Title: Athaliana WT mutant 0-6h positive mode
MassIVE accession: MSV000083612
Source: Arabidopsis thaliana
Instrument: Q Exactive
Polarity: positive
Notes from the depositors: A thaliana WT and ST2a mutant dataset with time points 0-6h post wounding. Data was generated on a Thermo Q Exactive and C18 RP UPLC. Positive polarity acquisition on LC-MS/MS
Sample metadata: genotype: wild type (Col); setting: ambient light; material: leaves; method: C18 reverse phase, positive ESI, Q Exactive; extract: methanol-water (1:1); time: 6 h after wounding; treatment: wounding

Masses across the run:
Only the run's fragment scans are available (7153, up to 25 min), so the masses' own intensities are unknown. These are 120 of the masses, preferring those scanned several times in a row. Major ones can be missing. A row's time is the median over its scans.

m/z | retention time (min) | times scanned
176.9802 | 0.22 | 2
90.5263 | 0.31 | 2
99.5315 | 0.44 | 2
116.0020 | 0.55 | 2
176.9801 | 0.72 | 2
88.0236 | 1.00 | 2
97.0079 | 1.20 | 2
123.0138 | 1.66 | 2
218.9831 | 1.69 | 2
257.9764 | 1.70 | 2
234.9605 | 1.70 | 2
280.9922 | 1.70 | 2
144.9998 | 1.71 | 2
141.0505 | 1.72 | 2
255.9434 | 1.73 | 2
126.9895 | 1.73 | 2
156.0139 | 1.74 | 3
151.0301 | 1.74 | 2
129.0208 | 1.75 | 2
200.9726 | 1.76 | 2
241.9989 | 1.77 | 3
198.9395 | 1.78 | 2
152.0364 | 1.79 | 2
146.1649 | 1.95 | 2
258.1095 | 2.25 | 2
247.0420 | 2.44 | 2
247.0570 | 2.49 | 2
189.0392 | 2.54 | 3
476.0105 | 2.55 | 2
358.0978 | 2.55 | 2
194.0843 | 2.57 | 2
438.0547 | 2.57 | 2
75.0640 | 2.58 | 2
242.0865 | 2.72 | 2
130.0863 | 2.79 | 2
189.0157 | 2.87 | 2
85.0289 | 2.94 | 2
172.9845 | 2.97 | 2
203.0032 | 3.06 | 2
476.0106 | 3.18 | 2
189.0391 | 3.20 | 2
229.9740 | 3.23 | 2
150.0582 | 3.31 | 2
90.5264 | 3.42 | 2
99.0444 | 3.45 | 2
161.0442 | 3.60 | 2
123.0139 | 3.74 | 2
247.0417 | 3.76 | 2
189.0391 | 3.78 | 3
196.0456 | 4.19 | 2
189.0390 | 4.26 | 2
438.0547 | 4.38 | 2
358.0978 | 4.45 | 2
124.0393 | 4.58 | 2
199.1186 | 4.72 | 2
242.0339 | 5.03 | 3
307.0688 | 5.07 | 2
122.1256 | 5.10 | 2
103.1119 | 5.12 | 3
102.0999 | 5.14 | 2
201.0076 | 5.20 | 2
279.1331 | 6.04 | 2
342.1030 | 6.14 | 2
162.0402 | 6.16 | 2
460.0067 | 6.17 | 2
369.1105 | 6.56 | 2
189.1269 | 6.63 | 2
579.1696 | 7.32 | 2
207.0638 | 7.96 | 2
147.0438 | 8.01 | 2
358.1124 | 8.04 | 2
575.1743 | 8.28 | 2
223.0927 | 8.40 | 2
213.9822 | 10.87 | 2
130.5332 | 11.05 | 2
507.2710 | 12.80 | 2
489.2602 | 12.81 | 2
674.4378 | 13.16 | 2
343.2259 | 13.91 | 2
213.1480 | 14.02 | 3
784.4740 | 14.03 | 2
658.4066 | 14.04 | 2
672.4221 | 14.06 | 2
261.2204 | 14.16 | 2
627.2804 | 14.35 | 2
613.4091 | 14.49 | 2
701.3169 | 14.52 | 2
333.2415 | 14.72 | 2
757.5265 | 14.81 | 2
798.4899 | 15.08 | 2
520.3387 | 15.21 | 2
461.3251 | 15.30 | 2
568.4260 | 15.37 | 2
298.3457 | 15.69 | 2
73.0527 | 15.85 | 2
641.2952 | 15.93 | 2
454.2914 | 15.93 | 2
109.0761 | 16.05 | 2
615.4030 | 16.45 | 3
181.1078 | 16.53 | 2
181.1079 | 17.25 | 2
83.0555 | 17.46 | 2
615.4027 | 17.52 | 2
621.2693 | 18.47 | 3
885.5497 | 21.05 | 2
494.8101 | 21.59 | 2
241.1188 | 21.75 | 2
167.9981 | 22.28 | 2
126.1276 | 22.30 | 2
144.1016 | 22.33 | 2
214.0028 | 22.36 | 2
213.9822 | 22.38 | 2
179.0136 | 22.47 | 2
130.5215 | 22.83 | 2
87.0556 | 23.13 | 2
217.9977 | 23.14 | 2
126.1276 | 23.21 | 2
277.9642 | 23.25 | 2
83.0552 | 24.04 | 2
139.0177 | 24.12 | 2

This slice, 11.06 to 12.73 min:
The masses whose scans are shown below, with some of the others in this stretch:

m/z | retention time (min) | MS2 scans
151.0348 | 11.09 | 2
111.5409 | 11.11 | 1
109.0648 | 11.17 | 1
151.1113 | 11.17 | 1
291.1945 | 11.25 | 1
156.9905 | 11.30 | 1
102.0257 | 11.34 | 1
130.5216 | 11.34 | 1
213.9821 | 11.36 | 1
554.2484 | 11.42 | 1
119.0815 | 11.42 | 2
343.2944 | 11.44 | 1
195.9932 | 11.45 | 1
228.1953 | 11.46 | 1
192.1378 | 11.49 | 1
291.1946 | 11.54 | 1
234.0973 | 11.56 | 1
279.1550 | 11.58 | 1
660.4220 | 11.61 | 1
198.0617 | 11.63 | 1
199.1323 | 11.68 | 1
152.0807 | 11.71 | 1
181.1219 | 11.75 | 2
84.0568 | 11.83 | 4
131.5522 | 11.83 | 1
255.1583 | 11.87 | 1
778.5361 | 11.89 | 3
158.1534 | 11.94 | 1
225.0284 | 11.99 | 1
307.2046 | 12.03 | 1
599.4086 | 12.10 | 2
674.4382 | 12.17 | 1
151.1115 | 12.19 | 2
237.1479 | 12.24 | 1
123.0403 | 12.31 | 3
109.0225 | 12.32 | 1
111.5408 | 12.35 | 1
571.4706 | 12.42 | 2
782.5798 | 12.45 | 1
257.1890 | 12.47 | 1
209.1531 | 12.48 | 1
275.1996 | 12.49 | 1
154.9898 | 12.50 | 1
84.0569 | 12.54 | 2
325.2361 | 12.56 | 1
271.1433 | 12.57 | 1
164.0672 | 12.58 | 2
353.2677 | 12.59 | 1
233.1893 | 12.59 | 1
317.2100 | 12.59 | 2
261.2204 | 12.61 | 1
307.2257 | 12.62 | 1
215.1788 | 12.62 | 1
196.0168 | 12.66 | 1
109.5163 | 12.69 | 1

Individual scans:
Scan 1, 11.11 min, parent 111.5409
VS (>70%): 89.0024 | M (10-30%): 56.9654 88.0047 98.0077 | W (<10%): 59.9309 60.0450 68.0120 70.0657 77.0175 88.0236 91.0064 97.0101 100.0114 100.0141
No confident match or formula.

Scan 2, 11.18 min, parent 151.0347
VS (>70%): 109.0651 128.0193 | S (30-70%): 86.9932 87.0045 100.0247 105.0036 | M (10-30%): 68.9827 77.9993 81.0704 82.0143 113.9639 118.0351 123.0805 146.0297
Unassigned.

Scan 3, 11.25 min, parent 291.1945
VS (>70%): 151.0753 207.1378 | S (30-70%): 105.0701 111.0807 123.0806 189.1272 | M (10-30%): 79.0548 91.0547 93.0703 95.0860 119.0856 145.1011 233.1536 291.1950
Composition C18H27O3+; not identified further.
Annotated peaks: 79.0548: C6H7+; 91.0547: C7H7+; 93.0703: C7H9+; 95.0860: C7H11+; 105.0701: C8H9+; 111.0807: C7H11O+; 119.0856: C9H11+; 123.0806: C8H11O+; 145.1011: C11H13+; 151.0753: C9H11O2+; 189.1272: C13H17O+; 207.1378: C13H19O2+ (loss of C5H8O); 233.1536: C15H21O2+ (loss of C3H6O); 291.1950: precursor

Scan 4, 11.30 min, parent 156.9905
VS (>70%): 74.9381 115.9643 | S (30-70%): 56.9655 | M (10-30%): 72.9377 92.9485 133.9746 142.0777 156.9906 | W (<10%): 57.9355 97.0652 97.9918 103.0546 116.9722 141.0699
Reads as inorganic or metal-containing ion.

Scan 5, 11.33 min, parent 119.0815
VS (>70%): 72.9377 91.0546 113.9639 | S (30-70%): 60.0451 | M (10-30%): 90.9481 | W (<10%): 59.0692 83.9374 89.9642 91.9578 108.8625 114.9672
Ion formula probably C4H11N2O2+. Much of the strong signal is not assigned to this ion.

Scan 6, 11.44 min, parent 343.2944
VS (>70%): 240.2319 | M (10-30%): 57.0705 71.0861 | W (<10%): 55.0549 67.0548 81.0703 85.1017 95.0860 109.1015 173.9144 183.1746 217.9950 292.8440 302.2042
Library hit: Lauramidopropyl betaine; C19H38N2O3; [M+H]+; CCCCCCCCCCCC(=O)NCCC[N+](C)(C)CC(=O)[O-]. Chain, branch and double-bond positions are not determined.
Annotated peaks: 57.0705: C4H9+; 67.0548: C5H7+; 71.0861: C5H11+; 81.0703: C6H9+; 85.1017: C6H13+; 95.0860: C7H11+; 109.1015: C8H13+; 183.1746: C12H23O+; 240.2319: C15H30NO+

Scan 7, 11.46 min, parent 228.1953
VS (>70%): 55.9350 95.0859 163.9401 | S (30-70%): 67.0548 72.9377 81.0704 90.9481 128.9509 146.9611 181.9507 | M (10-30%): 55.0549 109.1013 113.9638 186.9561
Ion formula probably C13H26NO2+. Much of the strong signal is not assigned to this ion.

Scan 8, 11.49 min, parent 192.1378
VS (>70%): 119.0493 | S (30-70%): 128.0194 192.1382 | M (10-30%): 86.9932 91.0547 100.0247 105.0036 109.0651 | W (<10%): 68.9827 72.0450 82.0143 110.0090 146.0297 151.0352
Composition C12H18NO+; not identified further. Likely class: Benzene and substituted derivatives.
Annotated peaks: 72.0450: C3H6NO+; 91.0547: C7H7+; 109.0651: C7H9O+ (loss of C5H9N); 119.0493: C8H7O+ (loss of C4H11N); 192.1382: precursor

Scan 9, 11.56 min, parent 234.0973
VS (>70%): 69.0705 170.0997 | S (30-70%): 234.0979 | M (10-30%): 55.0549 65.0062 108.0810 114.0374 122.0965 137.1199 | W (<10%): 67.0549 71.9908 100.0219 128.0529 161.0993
Composition C10H20NOS2+; not identified further.
Annotated peaks: 55.0549: C4H7+; 65.0062: CH5OS+; 67.0549: C5H7+; 69.0705: C5H9+; 71.9908: C2H2NS+; 100.0219: C4H6NS+; 108.0810: C7H10N+; 114.0374: C5H8NS+; 122.0965: C8H12N+; 128.0529: C6H10NS+; 161.0993: C8H17OS+ (loss of C2H3NS); 170.0997: C9H16NS+ (loss of CH4OS); 234.0979: precursor

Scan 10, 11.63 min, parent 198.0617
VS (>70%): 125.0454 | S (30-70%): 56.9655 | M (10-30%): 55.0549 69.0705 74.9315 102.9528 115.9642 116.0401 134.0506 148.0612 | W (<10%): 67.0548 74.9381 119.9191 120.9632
Not annotated.

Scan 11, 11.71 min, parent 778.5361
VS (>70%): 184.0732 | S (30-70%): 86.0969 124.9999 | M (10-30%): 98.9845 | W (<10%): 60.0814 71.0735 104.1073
[M+H]+ of PC 36:6, C44H76NO8P (rule-based lipid annotation).
Annotated peaks: 60.0814: C3H10N+; 86.0969: C5H12N+; 98.9845: H4O4P+; 124.9999: C2H6O4P+; 184.0732: C5H15NO4P+

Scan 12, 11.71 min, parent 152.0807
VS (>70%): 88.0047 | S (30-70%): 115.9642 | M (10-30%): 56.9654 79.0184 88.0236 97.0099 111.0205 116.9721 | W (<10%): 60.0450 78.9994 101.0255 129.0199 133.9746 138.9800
Fragments with one fitting formula: 79.0184 C5H3O+, 60.0450 C2H6NO+.

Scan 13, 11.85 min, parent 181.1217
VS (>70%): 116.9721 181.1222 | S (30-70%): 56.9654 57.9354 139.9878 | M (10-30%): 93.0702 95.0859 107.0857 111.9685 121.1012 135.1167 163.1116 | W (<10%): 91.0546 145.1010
Ion C11H17O2+, likely [M+H]+ of C11H16O2; structure open. Much of the strong signal is not assigned to this ion.

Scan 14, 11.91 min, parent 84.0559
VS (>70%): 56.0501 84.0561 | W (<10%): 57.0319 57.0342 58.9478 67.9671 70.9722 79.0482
Ranked ion formulas (unconfirmed): C3H6N3+ 0.10. Fragments with one fitting formula: 56.0501 C3H6N+.

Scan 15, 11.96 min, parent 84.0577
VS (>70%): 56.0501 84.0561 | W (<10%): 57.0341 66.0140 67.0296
Ion C3H6N3+, likely [M+H]+ of C3H5N3; structure open.

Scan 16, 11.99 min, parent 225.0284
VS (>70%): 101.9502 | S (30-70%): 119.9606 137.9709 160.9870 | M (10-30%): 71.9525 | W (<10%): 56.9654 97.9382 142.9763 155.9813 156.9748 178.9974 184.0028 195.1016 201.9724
Reads as inorganic or metal-containing ion.

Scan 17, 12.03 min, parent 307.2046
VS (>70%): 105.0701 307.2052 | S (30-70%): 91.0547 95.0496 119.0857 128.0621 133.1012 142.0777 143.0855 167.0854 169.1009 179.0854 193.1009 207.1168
Ion formula probably C22H27O+.
Annotated peaks: 91.0547: C7H7+; 95.0496: C6H7O+; 105.0701: C8H9+; 119.0857: C9H11+; 128.0621: C10H8+•; 133.1012: C10H13+; 142.0777: C11H10+•; 143.0855: C11H11+; 167.0854: C13H11+; 169.1009: C13H13+; 179.0854: C14H11+; 193.1009: C15H13+; 207.1168: C16H15+; 307.2052: precursor

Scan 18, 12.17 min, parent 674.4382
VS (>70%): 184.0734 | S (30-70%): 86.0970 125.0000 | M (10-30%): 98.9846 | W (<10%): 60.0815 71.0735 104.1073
Ion formula probably C35H65NO9P+. Likely class: Glycerophospholipids.
Annotated peaks: 60.0815: C3H10N+; 86.0970: C5H12N+; 98.9846: H4O4P+; 125.0000: C2H6O4P+; 184.0734: C5H15NO4P+

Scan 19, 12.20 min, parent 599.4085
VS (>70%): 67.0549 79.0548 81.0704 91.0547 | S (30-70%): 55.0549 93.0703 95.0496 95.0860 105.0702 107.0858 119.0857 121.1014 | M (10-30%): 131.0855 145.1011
Ion formula probably C40H55O4+.
Annotated peaks: 55.0549: C4H7+; 67.0549: C5H7+; 79.0548: C6H7+; 81.0704: C6H9+; 91.0547: C7H7+; 93.0703: C7H9+; 95.0496: C6H7O+; 95.0860: C7H11+; 105.0702: C8H9+; 107.0858: C8H11+; 119.0857: C9H11+; 121.1014: C9H13+; 131.0855: C10H11+; 145.1011: C11H13+

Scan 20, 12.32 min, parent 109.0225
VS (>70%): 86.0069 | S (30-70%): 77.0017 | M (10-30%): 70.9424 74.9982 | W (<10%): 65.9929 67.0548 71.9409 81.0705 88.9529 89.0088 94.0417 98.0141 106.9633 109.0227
No annotation.

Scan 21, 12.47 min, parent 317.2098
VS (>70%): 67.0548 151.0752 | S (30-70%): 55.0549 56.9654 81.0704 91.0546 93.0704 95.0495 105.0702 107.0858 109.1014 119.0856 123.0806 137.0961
Ion C20H29O3+, likely [M+H]+ of C20H28O3; structure open.
Annotated peaks: 55.0549: C4H7+; 67.0548: C5H7+; 81.0704: C6H9+; 91.0546: C7H7+; 93.0704: C7H9+; 95.0495: C6H7O+; 105.0702: C8H9+; 107.0858: C8H11+; 109.1014: C8H13+; 119.0856: C9H11+; 123.0806: C8H11O+; 137.0961: C9H13O+; 151.0752: C9H11O2+

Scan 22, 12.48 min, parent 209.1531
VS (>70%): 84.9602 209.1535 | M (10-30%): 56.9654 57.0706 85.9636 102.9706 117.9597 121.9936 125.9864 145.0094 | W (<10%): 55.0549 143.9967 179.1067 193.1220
Ion formula probably C13H21O2+. Much of the strong signal is not assigned to this ion.

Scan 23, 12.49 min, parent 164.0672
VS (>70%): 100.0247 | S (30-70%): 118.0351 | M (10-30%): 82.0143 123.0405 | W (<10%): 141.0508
Likely magnesium adduct ion: MgC6H10N3O+.

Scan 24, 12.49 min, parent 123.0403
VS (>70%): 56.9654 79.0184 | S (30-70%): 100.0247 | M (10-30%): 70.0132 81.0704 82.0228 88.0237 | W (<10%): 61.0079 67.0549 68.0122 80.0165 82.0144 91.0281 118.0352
Unknown.

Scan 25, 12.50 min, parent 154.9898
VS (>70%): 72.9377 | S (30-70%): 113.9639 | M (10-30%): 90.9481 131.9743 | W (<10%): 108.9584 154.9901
Reads as inorganic or metal-containing ion.

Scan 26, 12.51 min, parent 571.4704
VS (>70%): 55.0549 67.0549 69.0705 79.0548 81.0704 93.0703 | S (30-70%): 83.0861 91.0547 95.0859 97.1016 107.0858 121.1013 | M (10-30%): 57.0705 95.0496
Ion formula probably C37H63O4+.
Annotated peaks: 55.0549: C4H7+; 57.0705: C4H9+; 67.0549: C5H7+; 69.0705: C5H9+; 79.0548: C6H7+; 81.0704: C6H9+; 83.0861: C6H11+; 91.0547: C7H7+; 93.0703: C7H9+; 95.0496: C6H7O+; 95.0859: C7H11+; 97.1016: C7H13+; 107.0858: C8H11+; 121.1013: C9H13+

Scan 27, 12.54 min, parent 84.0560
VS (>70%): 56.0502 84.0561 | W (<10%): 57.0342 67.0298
Ion C3H6N3+, likely [M+H]+ of C3H5N3; structure open.

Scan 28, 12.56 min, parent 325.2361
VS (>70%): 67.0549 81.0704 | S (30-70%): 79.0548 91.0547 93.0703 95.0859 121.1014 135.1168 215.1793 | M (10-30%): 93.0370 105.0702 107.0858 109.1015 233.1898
Likely the lipid MG 16:3 (C19H32O4, [M+H]+).
Annotated peaks: 67.0549: C5H7+; 79.0548: C6H7+; 81.0704: C6H9+; 91.0547: C7H7+; 93.0703: C7H9+; 95.0859: C7H11+; 105.0702: C8H9+; 107.0858: C8H11+; 109.1015: C8H13+; 121.1014: C9H13+; 135.1168: C10H15+; 215.1793: C16H23+; 233.1898: C16H25O+ (loss of C3H8O3)

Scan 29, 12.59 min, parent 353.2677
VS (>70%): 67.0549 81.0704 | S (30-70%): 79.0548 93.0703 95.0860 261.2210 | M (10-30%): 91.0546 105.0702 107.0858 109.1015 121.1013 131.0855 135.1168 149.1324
A weak lead: MG 18:3, C21H36O4, [M+H]+.
Annotated peaks: 67.0549: C5H7+; 79.0548: C6H7+; 81.0704: C6H9+; 91.0546: C7H7+; 93.0703: C7H9+; 95.0860: C7H11+; 105.0702: C8H9+; 107.0858: C8H11+; 109.1015: C8H13+; 121.1013: C9H13+; 131.0855: C10H11+; 135.1168: C10H15+; 149.1324: C11H17+; 261.2210: C18H29O+ (loss of C3H8O3)

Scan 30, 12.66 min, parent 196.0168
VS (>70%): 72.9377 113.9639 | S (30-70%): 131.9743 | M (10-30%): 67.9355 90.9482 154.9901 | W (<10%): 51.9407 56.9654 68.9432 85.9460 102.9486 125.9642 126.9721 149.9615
Reads as inorganic or metal-containing ion.

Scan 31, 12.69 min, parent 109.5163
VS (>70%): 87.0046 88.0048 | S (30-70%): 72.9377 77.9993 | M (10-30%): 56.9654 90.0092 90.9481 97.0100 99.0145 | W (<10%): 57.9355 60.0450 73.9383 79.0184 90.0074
No annotation.

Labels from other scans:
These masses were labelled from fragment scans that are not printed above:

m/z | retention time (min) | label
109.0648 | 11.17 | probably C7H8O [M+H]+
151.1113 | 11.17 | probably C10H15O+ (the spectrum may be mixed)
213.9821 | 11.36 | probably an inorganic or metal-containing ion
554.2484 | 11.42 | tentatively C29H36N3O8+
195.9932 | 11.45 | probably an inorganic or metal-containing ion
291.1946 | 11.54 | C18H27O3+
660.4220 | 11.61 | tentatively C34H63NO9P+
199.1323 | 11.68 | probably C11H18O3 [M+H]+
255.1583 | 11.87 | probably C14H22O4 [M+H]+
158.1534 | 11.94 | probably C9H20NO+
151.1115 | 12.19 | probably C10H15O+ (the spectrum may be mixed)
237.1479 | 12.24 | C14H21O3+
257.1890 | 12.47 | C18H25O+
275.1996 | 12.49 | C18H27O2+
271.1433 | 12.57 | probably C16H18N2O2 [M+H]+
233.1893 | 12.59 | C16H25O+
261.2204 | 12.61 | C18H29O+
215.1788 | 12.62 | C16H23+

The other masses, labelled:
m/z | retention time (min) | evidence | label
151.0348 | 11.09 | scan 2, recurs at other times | no label (perhaps background, or a peak's tail)
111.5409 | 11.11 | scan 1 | no label
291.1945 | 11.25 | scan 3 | C18H27O3+
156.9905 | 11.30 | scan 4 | probably an inorganic or metal-containing ion
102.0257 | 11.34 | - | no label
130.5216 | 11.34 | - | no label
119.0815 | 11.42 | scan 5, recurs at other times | tentatively C4H11N2O2+ (the spectrum may be mixed) (perhaps background, or a peak's tail)
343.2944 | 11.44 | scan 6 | putatively Lauramidopropyl betaine or an isomer, C19H38N2O3 [M+H]+, usually a lab contaminant
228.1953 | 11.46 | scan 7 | tentatively C13H26NO2+ (the spectrum may be mixed)
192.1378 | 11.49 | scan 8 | C12H18NO+
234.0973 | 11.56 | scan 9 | C10H20NOS2+
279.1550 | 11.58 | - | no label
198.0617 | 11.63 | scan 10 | no label
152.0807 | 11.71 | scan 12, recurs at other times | no label (perhaps background, or a peak's tail)
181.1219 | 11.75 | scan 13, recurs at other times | probably C11H16O2 [M+H]+ (the spectrum may be mixed) (perhaps background, or a peak's tail)
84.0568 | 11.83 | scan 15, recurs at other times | probably C3H5N3 [M+H]+ (perhaps background, or a peak's tail)
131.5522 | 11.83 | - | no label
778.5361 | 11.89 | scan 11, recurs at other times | PC 36:6, C44H76NO8P [M+H]+ (perhaps background, or a peak's tail)
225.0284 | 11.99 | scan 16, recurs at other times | probably an inorganic or metal-containing ion (perhaps background, or a peak's tail)
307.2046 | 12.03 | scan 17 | tentatively C22H27O+
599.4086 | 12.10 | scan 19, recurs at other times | tentatively C40H55O4+ (perhaps background, or a peak's tail)
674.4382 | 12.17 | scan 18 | tentatively C35H65NO9P+
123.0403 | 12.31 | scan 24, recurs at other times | no label (perhaps background, or a peak's tail)
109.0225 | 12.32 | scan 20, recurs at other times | no label (perhaps background, or a peak's tail)
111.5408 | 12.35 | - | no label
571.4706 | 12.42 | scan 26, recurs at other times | tentatively C37H63O4+ (perhaps background, or a peak's tail)
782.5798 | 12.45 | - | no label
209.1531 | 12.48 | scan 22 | tentatively C13H21O2+ (the spectrum may be mixed)
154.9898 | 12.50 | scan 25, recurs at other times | probably an inorganic or metal-containing ion (perhaps background, or a peak's tail)
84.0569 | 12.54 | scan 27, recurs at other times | probably C3H5N3 [M+H]+ (perhaps background, or a peak's tail)
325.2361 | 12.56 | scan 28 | likely MG 16:3, C19H32O4 [M+H]+
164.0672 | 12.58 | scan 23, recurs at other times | probably a magnesium adduct ion (perhaps background, or a peak's tail)
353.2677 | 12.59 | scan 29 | tentatively MG 18:3, C21H36O4 [M+H]+
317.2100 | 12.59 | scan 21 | probably C20H28O3 [M+H]+
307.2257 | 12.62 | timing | probably [M+H-H2O]+ of the molecule that gives 325.2361 (likely MG 16:3)
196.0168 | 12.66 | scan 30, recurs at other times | probably an inorganic or metal-containing ion (perhaps background, or a peak's tail)
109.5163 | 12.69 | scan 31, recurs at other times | no label (perhaps background, or a peak's tail)

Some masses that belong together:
- At 12.56 min, 2 masses probably come from one molecule, likely MG 16:3 (C19H32O4): 325.2361 [M+H]+ and 307.2257 [M+H-H2O]+.